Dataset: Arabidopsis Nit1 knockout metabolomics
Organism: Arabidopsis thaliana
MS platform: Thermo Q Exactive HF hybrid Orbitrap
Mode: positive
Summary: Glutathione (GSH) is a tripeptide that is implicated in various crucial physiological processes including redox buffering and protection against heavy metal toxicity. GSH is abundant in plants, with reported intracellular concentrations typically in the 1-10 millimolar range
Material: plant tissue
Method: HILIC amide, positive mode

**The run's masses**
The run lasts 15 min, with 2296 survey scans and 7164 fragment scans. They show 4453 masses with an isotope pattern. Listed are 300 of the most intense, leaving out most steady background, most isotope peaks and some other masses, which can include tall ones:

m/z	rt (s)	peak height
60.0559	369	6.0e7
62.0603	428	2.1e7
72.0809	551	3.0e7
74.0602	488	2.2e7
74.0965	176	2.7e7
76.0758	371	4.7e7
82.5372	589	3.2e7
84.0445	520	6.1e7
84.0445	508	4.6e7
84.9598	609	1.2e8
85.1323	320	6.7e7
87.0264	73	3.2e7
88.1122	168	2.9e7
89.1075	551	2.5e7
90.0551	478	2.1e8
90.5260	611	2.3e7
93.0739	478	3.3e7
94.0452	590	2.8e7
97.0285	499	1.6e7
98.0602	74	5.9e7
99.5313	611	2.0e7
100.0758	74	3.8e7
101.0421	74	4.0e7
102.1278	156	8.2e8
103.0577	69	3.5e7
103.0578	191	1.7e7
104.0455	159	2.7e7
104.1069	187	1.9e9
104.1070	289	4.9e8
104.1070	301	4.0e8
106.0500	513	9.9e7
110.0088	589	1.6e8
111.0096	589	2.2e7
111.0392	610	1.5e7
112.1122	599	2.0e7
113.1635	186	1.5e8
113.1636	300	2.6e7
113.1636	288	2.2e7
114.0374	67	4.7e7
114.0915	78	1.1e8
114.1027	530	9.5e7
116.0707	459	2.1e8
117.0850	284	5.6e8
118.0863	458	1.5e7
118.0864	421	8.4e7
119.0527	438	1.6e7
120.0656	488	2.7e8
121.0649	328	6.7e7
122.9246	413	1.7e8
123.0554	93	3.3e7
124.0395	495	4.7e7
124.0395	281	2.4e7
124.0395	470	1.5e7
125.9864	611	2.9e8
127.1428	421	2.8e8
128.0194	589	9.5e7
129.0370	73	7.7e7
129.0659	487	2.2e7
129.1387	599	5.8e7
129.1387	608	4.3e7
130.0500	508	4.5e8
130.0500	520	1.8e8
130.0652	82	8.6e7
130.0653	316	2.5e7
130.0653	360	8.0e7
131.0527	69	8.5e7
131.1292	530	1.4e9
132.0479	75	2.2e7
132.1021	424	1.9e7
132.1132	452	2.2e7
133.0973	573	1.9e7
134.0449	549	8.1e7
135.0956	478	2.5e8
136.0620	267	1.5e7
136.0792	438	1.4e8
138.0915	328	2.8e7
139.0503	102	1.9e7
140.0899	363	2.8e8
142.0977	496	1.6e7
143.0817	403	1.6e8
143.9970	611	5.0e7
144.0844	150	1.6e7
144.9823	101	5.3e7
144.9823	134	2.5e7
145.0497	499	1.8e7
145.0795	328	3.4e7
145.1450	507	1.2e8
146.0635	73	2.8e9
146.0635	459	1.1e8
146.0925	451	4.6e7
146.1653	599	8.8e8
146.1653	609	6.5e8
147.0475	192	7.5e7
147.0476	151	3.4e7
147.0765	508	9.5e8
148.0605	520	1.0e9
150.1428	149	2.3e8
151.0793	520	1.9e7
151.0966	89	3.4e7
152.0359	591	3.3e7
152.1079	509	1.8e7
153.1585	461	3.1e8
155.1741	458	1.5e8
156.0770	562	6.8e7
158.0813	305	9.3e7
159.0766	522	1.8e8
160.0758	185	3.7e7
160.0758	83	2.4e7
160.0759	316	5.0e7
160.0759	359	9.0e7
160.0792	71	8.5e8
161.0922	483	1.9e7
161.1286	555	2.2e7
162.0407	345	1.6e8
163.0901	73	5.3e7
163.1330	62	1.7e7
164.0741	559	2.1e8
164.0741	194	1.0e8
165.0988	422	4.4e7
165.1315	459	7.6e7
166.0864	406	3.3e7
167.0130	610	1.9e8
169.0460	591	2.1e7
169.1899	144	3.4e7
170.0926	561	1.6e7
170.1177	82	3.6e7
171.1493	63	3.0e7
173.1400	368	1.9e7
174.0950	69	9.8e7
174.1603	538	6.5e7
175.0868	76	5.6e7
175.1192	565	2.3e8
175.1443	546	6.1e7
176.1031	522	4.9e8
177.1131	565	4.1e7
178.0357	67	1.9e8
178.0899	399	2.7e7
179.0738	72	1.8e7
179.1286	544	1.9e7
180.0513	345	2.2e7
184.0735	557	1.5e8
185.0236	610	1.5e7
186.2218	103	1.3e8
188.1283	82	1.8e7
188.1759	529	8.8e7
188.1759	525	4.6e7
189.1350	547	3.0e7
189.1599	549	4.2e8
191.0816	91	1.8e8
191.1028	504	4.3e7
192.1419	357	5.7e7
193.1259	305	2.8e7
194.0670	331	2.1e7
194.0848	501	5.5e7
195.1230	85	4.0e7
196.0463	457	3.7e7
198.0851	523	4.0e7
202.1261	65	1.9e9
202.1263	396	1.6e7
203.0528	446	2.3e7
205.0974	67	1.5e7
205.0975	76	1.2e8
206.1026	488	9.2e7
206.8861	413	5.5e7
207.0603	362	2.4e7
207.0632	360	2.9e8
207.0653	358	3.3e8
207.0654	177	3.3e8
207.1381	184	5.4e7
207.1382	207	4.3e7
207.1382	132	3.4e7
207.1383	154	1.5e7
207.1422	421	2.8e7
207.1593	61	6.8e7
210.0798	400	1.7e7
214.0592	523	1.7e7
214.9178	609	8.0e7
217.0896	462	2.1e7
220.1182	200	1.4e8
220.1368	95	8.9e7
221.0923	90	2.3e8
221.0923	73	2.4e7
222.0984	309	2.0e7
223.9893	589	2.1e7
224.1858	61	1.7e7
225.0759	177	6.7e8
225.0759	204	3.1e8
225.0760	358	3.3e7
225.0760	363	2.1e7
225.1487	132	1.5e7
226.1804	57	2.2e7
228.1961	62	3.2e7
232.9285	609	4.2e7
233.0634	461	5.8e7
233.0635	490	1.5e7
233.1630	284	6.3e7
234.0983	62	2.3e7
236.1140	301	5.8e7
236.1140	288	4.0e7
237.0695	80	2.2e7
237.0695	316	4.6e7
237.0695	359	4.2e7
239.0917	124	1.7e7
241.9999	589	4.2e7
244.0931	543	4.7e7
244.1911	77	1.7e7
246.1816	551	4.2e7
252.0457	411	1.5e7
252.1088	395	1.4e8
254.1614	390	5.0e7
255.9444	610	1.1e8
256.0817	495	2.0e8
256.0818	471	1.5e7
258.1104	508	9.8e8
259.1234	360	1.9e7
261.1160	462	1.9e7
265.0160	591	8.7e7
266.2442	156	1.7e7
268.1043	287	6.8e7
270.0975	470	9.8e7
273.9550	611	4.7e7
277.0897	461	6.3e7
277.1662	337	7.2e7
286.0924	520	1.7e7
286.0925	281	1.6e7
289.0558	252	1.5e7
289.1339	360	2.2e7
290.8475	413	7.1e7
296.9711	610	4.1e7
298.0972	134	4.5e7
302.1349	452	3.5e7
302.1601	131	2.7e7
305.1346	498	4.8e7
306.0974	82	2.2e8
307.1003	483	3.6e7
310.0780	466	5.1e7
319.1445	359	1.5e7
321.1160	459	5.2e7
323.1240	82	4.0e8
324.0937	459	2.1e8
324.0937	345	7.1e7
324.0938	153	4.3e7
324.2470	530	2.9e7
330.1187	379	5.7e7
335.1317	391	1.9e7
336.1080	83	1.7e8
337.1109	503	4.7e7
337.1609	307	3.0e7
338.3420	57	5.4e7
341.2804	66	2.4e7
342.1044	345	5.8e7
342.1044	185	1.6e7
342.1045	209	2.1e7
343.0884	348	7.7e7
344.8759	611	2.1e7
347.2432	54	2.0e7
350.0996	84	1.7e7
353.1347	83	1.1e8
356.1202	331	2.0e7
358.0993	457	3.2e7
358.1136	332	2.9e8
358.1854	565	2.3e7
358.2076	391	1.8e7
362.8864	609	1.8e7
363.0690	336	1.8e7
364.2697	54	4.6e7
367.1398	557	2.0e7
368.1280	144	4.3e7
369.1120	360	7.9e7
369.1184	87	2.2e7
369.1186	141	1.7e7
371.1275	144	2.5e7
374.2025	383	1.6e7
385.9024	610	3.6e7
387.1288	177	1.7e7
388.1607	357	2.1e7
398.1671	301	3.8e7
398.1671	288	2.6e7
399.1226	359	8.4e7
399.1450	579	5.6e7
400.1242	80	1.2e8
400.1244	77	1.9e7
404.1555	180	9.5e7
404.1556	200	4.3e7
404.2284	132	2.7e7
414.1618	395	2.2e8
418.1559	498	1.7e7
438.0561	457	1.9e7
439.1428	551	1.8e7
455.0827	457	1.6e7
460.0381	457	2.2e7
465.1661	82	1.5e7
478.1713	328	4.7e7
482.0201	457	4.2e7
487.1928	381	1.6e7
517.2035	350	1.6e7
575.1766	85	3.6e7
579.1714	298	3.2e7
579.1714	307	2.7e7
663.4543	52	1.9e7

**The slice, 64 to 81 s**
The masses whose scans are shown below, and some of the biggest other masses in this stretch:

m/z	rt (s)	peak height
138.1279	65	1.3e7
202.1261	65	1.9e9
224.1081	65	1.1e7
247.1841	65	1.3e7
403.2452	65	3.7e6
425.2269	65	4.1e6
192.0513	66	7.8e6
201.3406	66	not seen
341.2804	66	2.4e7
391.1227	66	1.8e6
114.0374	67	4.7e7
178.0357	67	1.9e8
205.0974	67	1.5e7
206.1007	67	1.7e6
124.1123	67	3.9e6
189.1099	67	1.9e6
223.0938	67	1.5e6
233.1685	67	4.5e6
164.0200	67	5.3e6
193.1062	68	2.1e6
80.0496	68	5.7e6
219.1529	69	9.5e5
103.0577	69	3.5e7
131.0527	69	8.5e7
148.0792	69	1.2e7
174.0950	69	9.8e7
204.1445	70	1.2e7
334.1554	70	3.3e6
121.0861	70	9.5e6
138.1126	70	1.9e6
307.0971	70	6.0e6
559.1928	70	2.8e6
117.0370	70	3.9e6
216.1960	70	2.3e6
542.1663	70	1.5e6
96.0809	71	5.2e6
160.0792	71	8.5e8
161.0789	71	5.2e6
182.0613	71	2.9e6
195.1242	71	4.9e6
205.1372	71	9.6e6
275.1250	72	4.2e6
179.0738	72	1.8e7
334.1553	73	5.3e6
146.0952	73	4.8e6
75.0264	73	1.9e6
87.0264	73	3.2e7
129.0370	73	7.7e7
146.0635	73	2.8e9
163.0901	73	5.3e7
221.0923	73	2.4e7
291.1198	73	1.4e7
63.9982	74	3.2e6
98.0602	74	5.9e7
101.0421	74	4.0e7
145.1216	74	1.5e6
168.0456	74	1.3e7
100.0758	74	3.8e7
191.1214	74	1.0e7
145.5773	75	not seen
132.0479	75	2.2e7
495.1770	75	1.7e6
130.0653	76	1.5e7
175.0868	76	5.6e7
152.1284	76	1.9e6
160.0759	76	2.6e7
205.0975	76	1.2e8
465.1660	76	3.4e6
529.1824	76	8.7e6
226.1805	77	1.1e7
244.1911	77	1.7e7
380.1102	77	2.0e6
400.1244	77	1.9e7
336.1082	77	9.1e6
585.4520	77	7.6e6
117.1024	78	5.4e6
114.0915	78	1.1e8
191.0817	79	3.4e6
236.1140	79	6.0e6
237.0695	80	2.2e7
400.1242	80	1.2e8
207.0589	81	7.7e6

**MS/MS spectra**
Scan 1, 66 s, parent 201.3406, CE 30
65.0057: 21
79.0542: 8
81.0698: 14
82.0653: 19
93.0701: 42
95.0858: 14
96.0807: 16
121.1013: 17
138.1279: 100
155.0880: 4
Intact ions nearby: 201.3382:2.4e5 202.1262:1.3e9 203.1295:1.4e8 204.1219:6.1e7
No formula scored well. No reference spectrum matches.

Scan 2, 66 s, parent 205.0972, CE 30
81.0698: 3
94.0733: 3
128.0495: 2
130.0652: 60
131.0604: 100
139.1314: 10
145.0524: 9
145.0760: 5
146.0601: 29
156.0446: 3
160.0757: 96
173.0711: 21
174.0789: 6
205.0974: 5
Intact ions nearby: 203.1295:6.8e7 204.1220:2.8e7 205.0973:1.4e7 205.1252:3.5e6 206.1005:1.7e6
[M+H]+ of C11H12N2O2; best candidate, uncertain: 2-(1-methoxyindol-3-yl)acetamide, COn1cc(CC(N)=O)c2ccccc21. Confidence 0.53. Class: Indoles and derivatives.
Annotated peaks: 130.0652 C9H8N+ loss of C2H5NO2; 131.0604 C8H7N2+ loss of C3H6O2; 145.0760 C9H9N2+ loss of C2H4O2; 146.0601 C9H8NO+ loss of C2H5NO; 160.0757 C10H10NO+ loss of CH3NO; 173.0711 C10H9N2O+ loss of CH4O; 205.0974 precursor
Ranked candidates for C11H12N2O2 [M+H]+: 0.53 2-(1-methoxyindol-3-yl)acetamide, COn1cc(CC(N)=O)c2ccccc21; 0.12 2-(1H-indol-3-yl)-N-methoxyacetamide, CONC(=O)Cc1c[nH]c2ccccc12; 0.35 something else

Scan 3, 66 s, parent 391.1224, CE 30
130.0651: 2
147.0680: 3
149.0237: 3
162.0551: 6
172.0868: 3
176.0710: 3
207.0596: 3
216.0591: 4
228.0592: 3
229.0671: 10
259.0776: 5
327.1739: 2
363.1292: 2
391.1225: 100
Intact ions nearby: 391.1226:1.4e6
Fragments with one fitting formula: 172.0868 C10H10N3+, 130.0651 C9H8N+. Often a marker: 130.0651 (indole methylene); isomers are possible. No formula scored well. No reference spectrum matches.

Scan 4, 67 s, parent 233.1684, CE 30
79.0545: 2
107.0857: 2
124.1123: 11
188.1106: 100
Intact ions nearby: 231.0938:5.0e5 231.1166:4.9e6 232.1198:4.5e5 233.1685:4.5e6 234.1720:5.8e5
Best ion formula, uncertain: C11H25N2OS+. Confidence 0.59.
Annotated peaks: 124.1123 C8H14N+; 188.1106 C9H18NOS+ loss of C2H7N

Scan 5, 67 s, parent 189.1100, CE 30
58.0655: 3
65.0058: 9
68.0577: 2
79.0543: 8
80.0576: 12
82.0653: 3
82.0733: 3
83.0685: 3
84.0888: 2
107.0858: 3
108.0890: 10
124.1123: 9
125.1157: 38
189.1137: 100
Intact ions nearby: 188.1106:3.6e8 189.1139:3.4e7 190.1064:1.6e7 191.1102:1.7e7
Fragments with one fitting formula: 124.1123 C8H14N+, 82.0653 C5H8N+, 58.0655 C3H8N+. No formula scored well. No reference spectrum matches. The spectrum may be mixed.

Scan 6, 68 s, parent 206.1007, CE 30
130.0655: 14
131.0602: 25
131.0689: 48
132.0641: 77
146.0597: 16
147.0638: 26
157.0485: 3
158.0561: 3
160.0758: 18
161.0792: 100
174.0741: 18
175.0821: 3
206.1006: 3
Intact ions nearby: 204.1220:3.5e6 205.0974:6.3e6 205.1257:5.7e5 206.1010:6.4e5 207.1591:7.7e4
Composition C11H13N2O2+; not identified further. What was isolated is the M+1 isotope of that ion.

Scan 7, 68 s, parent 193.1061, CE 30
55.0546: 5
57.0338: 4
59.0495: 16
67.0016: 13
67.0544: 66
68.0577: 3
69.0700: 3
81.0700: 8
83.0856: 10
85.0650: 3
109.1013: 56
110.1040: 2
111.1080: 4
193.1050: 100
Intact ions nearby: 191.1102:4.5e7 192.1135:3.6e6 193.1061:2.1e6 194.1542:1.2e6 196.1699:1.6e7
Fragments with one fitting formula: 109.1013 C8H13+, 83.0856 C6H11+, 81.0700 C6H9+, 67.0544 C5H7+, 59.0495 C3H7O+, 57.0338 C3H5O+, 55.0546 C4H7+. No formula scored well. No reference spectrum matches.

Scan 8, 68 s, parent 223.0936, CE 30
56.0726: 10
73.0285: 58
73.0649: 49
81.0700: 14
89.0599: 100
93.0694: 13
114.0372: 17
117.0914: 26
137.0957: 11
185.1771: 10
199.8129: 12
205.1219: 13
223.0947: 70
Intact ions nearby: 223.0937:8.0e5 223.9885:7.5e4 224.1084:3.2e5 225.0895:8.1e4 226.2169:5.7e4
Fragments with one fitting formula: 117.0914 C6H13O2+, 89.0599 C4H9O2+, 81.0700 C6H9+, 73.0649 C4H9O+, 73.0285 C3H5O2+. Often a marker: 89.0599 (polyethylene glycol unit); isomers are possible. No formula scored well. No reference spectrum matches.

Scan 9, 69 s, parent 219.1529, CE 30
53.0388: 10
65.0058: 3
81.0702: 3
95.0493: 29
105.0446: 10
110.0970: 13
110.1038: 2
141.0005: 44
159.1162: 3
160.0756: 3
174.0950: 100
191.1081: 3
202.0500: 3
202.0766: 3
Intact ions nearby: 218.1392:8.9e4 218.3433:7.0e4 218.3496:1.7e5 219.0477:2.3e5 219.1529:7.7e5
[M+NH4]+ of C10H19NOS; best candidate, uncertain: 9-methanesulfinylnonanenitrile, C[S+]([O-])CCCCCCCCC#N. Another ion of the same compound would help confirm this. Confidence 0.56.
Annotated peaks: 53.0388 C4H5+; 95.0493 C6H7O+; 110.0970 C7H12N+; 174.0950 C8H16NOS+ loss of C2H7N

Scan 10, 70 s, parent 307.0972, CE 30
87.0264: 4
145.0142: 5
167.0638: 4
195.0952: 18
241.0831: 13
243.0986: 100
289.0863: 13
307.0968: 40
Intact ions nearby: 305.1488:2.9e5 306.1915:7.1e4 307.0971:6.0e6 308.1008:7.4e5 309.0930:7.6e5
Best ion formula, uncertain: C12H23N2OS3+. Confidence 0.57.
Annotated peaks: 87.0264 C4H7S+; 145.0142 C6H9S2+; 167.0638 C8H11N2S+; 195.0952 C10H15N2S+; 241.0831 C11H17N2S2+; 243.0986 C11H19N2S2+ loss of CH4OS; 289.0863 C12H21N2S3+ loss of H2O; 307.0968 precursor

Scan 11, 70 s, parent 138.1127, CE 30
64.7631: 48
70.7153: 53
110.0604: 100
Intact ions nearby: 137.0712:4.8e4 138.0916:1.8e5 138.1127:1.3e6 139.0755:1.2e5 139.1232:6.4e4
Composition C5H16NO3+; not identified further. Another ion of the same compound would help confirm this.

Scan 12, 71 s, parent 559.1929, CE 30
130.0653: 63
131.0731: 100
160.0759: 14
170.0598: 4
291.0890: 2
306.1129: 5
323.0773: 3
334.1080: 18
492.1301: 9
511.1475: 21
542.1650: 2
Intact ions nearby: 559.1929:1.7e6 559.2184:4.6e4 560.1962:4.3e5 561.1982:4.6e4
Ranked ion formulas (unconfirmed): C27H31N2O11+ 0.83. Assuming C27H31N2O11+: fragments: 492.1301 C26H22NO9+, 334.1080 C20H16NO4+, 306.1129 C19H16NO3+, 170.0598 C11H8NO+, 160.0759 C10H10NO+, 130.0653 C9H8N+. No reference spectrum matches.

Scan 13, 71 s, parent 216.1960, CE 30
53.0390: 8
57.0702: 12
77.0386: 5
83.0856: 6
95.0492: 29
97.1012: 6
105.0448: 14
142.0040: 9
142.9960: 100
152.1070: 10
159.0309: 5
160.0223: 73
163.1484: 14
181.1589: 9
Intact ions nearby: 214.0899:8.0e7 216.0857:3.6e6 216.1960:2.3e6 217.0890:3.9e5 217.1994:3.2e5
Best ion formula, uncertain: C12H26NO2+. Much of the strong signal is not assigned to this ion. The spectrum may be mixed.

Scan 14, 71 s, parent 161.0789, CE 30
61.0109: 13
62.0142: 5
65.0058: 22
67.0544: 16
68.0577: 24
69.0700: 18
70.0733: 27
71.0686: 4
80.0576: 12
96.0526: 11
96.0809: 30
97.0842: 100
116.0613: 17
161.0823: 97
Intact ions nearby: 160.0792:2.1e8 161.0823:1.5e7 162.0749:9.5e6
Fragments with one fitting formula: 96.0809 C6H10N+. No formula scored well. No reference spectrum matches. The spectrum may be mixed.

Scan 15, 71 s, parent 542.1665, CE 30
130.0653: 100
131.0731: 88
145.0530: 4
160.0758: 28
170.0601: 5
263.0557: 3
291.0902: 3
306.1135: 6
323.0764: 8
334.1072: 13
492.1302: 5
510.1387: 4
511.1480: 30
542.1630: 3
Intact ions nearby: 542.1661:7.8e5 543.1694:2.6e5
Ranked ion formulas (unconfirmed): C27H28NO11+ 0.90. Top candidate: [M+H]+ of C27H27NO11. Assuming C27H28NO11+: fragments: 492.1302 C26H22NO9+, 334.1072 C20H16NO4+, 323.0764 C15H15O8+, 306.1135 C19H16NO3+, 170.0601 C11H8NO+, 160.0758 C10H10NO+, 130.0653 C9H8N+. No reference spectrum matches.

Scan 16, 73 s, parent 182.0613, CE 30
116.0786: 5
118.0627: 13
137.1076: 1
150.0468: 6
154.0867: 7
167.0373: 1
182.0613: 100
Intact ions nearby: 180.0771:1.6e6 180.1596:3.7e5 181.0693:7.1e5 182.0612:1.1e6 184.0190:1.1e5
Best ion formula, uncertain: C7H13NNaOS+. This scan alone may not settle the call.

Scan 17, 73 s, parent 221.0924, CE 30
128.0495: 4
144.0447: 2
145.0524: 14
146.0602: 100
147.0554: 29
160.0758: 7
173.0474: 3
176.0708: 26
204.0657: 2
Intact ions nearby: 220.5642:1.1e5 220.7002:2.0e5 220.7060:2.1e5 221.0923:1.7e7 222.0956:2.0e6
[M+H]+ of C11H12N2O3; best candidate, uncertain: 2-(1-methoxy-2-oxo-3H-indol-3-yl)acetamide, CON1C(=O)C(CC(N)=O)c2ccccc21. Confidence 0.56.
Annotated peaks: 145.0524 C9H7NO+•; 146.0602 C9H8NO+ loss of C2H5NO2; 147.0554 C8H7N2O+ loss of C3H6O2; 160.0758 C10H10NO+ loss of CH3NO2; 176.0708 C10H10NO2+ loss of CH3NO
Ranked candidates for C11H12N2O3 [M+H]+: 0.56 2-(1-methoxy-2-oxo-3H-indol-3-yl)acetamide, CON1C(=O)C(CC(N)=O)c2ccccc21; 0.44 something else

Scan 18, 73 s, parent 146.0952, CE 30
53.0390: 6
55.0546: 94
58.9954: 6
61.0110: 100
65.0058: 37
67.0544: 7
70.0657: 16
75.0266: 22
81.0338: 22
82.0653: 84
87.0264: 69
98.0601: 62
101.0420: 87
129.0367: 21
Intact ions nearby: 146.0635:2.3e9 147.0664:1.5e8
Fragments with one fitting formula: 82.0653 C5H8N+, 67.0544 C5H7+, 55.0546 C4H7+, 53.0390 C4H5+. No formula scored well. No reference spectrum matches. The spectrum may be mixed.

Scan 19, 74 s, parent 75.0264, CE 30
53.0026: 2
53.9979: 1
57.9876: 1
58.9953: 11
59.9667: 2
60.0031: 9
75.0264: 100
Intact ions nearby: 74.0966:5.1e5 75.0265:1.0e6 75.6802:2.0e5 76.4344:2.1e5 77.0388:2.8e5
Composition C3H7S+; not identified further. Possibly formed in the source. Confidence 0.98.
Annotated peaks: 58.9953 C2H3S+ loss of CH4; 75.0264 precursor

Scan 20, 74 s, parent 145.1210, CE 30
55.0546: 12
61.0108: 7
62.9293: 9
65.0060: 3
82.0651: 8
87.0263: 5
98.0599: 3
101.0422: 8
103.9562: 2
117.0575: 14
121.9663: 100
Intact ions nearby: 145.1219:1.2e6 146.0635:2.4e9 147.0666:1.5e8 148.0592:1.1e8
Fragments with one fitting formula: 55.0546 C4H7+. No formula scored well. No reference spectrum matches.

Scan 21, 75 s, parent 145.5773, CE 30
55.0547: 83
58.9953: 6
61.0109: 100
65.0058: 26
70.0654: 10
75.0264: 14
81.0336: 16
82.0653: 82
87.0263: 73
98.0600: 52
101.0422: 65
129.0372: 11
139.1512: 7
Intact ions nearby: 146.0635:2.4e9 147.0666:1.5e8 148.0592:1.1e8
No formula scored well. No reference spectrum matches.

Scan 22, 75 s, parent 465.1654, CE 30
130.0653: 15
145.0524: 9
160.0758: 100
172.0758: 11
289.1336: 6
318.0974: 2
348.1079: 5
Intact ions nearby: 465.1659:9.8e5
Best ion formula, uncertain: C25H25N2O7+. Confidence 0.66.
Annotated peaks: 130.0653 C9H8N+; 160.0758 C10H10NO+; 172.0758 C11H10NO+; 289.1336 C19H17N2O+; 348.1079 C17H18NO7+

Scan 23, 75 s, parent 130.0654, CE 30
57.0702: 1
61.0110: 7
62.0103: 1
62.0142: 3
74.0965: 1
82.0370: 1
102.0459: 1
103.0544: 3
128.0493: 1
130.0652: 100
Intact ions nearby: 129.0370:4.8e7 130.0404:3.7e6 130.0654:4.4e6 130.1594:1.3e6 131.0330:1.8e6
Best ion formula, uncertain: C9H8N+. The spectrum may be mixed.

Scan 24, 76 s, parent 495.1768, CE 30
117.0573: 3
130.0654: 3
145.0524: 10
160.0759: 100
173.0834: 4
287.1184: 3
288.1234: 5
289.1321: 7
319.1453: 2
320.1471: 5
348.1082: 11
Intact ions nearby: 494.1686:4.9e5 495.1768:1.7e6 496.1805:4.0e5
Best ion formula, uncertain: C26H27N2O8+. Confidence 0.51.
Annotated peaks: 160.0759 C10H10NO+; 288.1234 C16H18NO4+; 348.1082 C17H18NO7+

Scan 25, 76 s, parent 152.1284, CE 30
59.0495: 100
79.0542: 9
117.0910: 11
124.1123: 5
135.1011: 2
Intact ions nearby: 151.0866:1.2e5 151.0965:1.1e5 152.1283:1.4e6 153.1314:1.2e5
Likely formula C6H14O3 ([M+NH4]+, ion C6H18NO3+). Confidence 0.92. Class: Organooxygen compounds. This scan alone may not settle the call.
Annotated peaks: 59.0495 C3H7O+; 117.0910 C6H13O2+ loss of H2O + NH3

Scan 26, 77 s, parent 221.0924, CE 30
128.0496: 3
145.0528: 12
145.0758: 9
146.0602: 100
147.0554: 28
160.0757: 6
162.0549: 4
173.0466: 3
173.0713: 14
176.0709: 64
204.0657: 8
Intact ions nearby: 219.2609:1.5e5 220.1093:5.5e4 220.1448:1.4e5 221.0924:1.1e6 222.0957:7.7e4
[M+H]+ of C11H12N2O3; best candidate, uncertain: 2-(1-methoxy-2-oxo-3H-indol-3-yl)acetamide, CON1C(=O)C(CC(N)=O)c2ccccc21. Confidence 0.55.
Annotated peaks: 145.0528 C9H7NO+•; 145.0758 C9H9N2+ loss of C2H4O3; 146.0602 C9H8NO+ loss of C2H5NO2; 147.0554 C8H7N2O+ loss of C3H6O2; 160.0757 C10H10NO+ loss of CH3NO2; 173.0713 C10H9N2O+ loss of CH4O2; 176.0709 C10H10NO2+ loss of CH3NO; 204.0657 C11H10NO3+ loss of NH3
Ranked candidates for C11H12N2O3 [M+H]+: 0.55 2-(1-methoxy-2-oxo-3H-indol-3-yl)acetamide, CON1C(=O)C(CC(N)=O)c2ccccc21; 0.45 something else

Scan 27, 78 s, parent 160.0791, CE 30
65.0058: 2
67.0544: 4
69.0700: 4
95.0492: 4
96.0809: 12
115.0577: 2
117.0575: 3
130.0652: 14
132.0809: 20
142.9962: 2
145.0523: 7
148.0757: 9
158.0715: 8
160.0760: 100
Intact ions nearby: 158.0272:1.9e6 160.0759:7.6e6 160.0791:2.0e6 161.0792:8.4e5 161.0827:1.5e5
Fragments with one fitting formula: 96.0809 C6H10N+, 69.0700 C5H9+, 67.0544 C5H7+. No formula scored well. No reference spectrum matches. The spectrum may be mixed.

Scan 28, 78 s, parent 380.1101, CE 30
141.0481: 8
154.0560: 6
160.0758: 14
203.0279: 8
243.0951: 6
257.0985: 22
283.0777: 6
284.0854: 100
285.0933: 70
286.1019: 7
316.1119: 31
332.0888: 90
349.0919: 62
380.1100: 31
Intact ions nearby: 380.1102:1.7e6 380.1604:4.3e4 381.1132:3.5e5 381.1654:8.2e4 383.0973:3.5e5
Likely formula C17H21N3O3S2 ([M+H]+, ion C17H22N3O3S2+). This scan alone may not settle the call. Confidence 0.78.
Annotated peaks: 141.0481 C6H9N2S+; 160.0758 C10H10NO+; 203.0279 C10H7N2OS+; 243.0951 C14H15N2S+; 257.0985 C14H15N3S+•; 284.0854 C15H14N3OS+; 285.0933 C15H15N3OS+•; 286.1019 C15H16N3OS+ loss of C2H6O2S; 316.1119 C16H18N3O2S+ loss of CH4OS; 332.0888 C16H18N3OS2+ loss of CH4O2; 349.0919 C16H19N3O2S2+•; 380.1100 precursor

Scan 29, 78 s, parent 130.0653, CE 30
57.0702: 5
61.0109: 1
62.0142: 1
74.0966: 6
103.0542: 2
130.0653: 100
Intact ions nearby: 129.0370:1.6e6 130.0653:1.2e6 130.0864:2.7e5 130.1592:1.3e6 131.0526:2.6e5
Best ion formula, uncertain: C9H8N+. The spectrum may be mixed.

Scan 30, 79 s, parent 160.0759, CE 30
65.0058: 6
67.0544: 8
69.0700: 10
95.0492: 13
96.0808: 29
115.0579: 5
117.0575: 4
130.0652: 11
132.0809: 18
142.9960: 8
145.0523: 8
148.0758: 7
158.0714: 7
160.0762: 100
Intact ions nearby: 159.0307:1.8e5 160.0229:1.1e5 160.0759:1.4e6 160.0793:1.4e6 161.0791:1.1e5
Composition C10H10NO+; not identified further. Possibly formed in the source. Confidence 0.95. The spectrum may be mixed.
Annotated peaks: 67.0544 C5H7+ loss of C5H3NO; 95.0492 C6H7O+ loss of C4H3N; 117.0575 C8H7N+•; 130.0652 C9H8N+ loss of CH2O; 132.0809 C9H10N+ loss of CO; 145.0523 C9H7NO+•

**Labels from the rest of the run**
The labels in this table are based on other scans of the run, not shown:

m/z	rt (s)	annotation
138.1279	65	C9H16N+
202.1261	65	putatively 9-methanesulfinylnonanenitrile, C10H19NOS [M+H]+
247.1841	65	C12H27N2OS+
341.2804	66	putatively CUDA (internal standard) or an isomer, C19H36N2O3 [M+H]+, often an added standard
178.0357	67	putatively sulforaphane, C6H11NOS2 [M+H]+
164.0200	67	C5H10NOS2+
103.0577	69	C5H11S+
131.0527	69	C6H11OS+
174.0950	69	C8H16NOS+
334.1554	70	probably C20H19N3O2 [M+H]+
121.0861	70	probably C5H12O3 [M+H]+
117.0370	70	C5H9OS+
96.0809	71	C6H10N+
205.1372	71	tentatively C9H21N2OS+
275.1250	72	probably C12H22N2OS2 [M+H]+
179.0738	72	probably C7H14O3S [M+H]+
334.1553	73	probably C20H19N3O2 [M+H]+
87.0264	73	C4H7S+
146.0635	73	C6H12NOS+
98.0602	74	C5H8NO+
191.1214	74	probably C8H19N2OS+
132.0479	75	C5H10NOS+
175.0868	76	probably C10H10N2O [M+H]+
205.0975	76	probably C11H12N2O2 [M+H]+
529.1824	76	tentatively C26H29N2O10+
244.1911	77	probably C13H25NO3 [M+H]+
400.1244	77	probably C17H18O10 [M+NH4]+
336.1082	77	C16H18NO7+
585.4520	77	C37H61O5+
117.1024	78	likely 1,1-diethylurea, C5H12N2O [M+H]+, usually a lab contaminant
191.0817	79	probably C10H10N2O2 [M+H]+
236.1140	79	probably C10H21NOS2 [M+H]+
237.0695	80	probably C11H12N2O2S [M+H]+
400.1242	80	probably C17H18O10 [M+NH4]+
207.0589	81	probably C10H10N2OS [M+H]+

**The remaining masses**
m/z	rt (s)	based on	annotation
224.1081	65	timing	probably [M+Na]+ of the molecule that gives 202.1261 (putatively 9-methanesulfinylnonanenitrile)
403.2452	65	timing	probably [2M+H]+ of the molecule that gives 202.1261 (putatively 9-methanesulfinylnonanenitrile)
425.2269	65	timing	probably [2M+Na]+ of the molecule that gives 202.1261 (putatively 9-methanesulfinylnonanenitrile)
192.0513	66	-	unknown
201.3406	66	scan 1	unknown
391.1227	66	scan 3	unknown
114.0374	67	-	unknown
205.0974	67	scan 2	tentatively 2-(1-methoxyindol-3-yl)acetamide, C11H12N2O2 [M+H]+
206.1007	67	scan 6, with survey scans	probably an isotope peak of 205.0974
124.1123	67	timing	probably an in-source fragment of the molecule that gives 233.1685 (tentatively C11H25N2OS+)
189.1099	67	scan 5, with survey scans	probably an isotope peak of 188.1106
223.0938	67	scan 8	unknown
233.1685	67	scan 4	tentatively C11H25N2OS+
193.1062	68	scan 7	unknown
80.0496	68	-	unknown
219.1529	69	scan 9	tentatively 9-methanesulfinylnonanenitrile, C10H19NOS [M+NH4]+
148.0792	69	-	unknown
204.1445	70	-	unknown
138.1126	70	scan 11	probably C5H16NO3+
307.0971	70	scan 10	tentatively C12H23N2OS3+
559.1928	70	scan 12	unknown
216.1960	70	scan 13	tentatively C12H26NO2+ (the spectrum may be mixed)
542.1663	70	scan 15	unknown
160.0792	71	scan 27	unknown
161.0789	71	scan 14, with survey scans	probably an isotope peak of 160.0792
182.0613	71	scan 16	tentatively C7H13NNaOS+
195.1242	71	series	probably an ethoxylated polymer, in a series 44.026 Da apart in neutral mass
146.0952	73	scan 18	unknown
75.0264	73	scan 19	C3H7S+
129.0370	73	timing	probably [M+H-NH3]+ of the molecule that gives 146.0635 (C6H11NOS)
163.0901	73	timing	probably [M+NH4]+ of the molecule that gives 146.0635 (C6H11NOS)
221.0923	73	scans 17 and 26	tentatively 2-(1-methoxy-2-oxo-3H-indol-3-yl)acetamide, C11H12N2O3 [M+H]+
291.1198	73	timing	probably [2M+H]+ of the molecule that gives 146.0635 (C6H11NOS)
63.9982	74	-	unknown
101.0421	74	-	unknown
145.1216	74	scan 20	unknown
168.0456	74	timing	probably [M+Na]+ of the molecule that gives 146.0635 (C6H11NOS)
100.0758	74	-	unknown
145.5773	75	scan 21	unknown
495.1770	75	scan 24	tentatively C26H27N2O8+
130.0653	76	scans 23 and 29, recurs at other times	tentatively C9H8N+ (the spectrum may be mixed) (perhaps background, or a peak's tail)
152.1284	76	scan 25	probably C6H14O3 [M+NH4]+
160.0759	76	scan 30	C10H10NO+ (the spectrum may be mixed)
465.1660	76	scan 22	tentatively C25H25N2O7+
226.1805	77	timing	probably [M+H-H2O]+ of the molecule that gives 244.1911 (C13H25NO3)
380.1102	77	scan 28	probably C17H21N3O3S2 [M+H]+
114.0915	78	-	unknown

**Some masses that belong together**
- At 65 s, 4 masses probably come from one molecule, putatively 9-methanesulfinylnonanenitrile (C10H19NOS): 202.1261 [M+H]+, 224.1081 [M+Na]+, 403.2452 [2M+H]+ and 425.2269 [2M+Na]+.
- At 73 s, 5 masses probably come from one molecule, C6H11NOS: 146.0635 [M+H]+, 168.0456 [M+Na]+, 163.0901 [M+NH4]+, 291.1198 [2M+H]+ and 129.0370 [M+H-NH3]+.
- At 77 s, 2 masses probably come from one molecule, C13H25NO3: 244.1911 [M+H]+ and 226.1805 [M+H-H2O]+.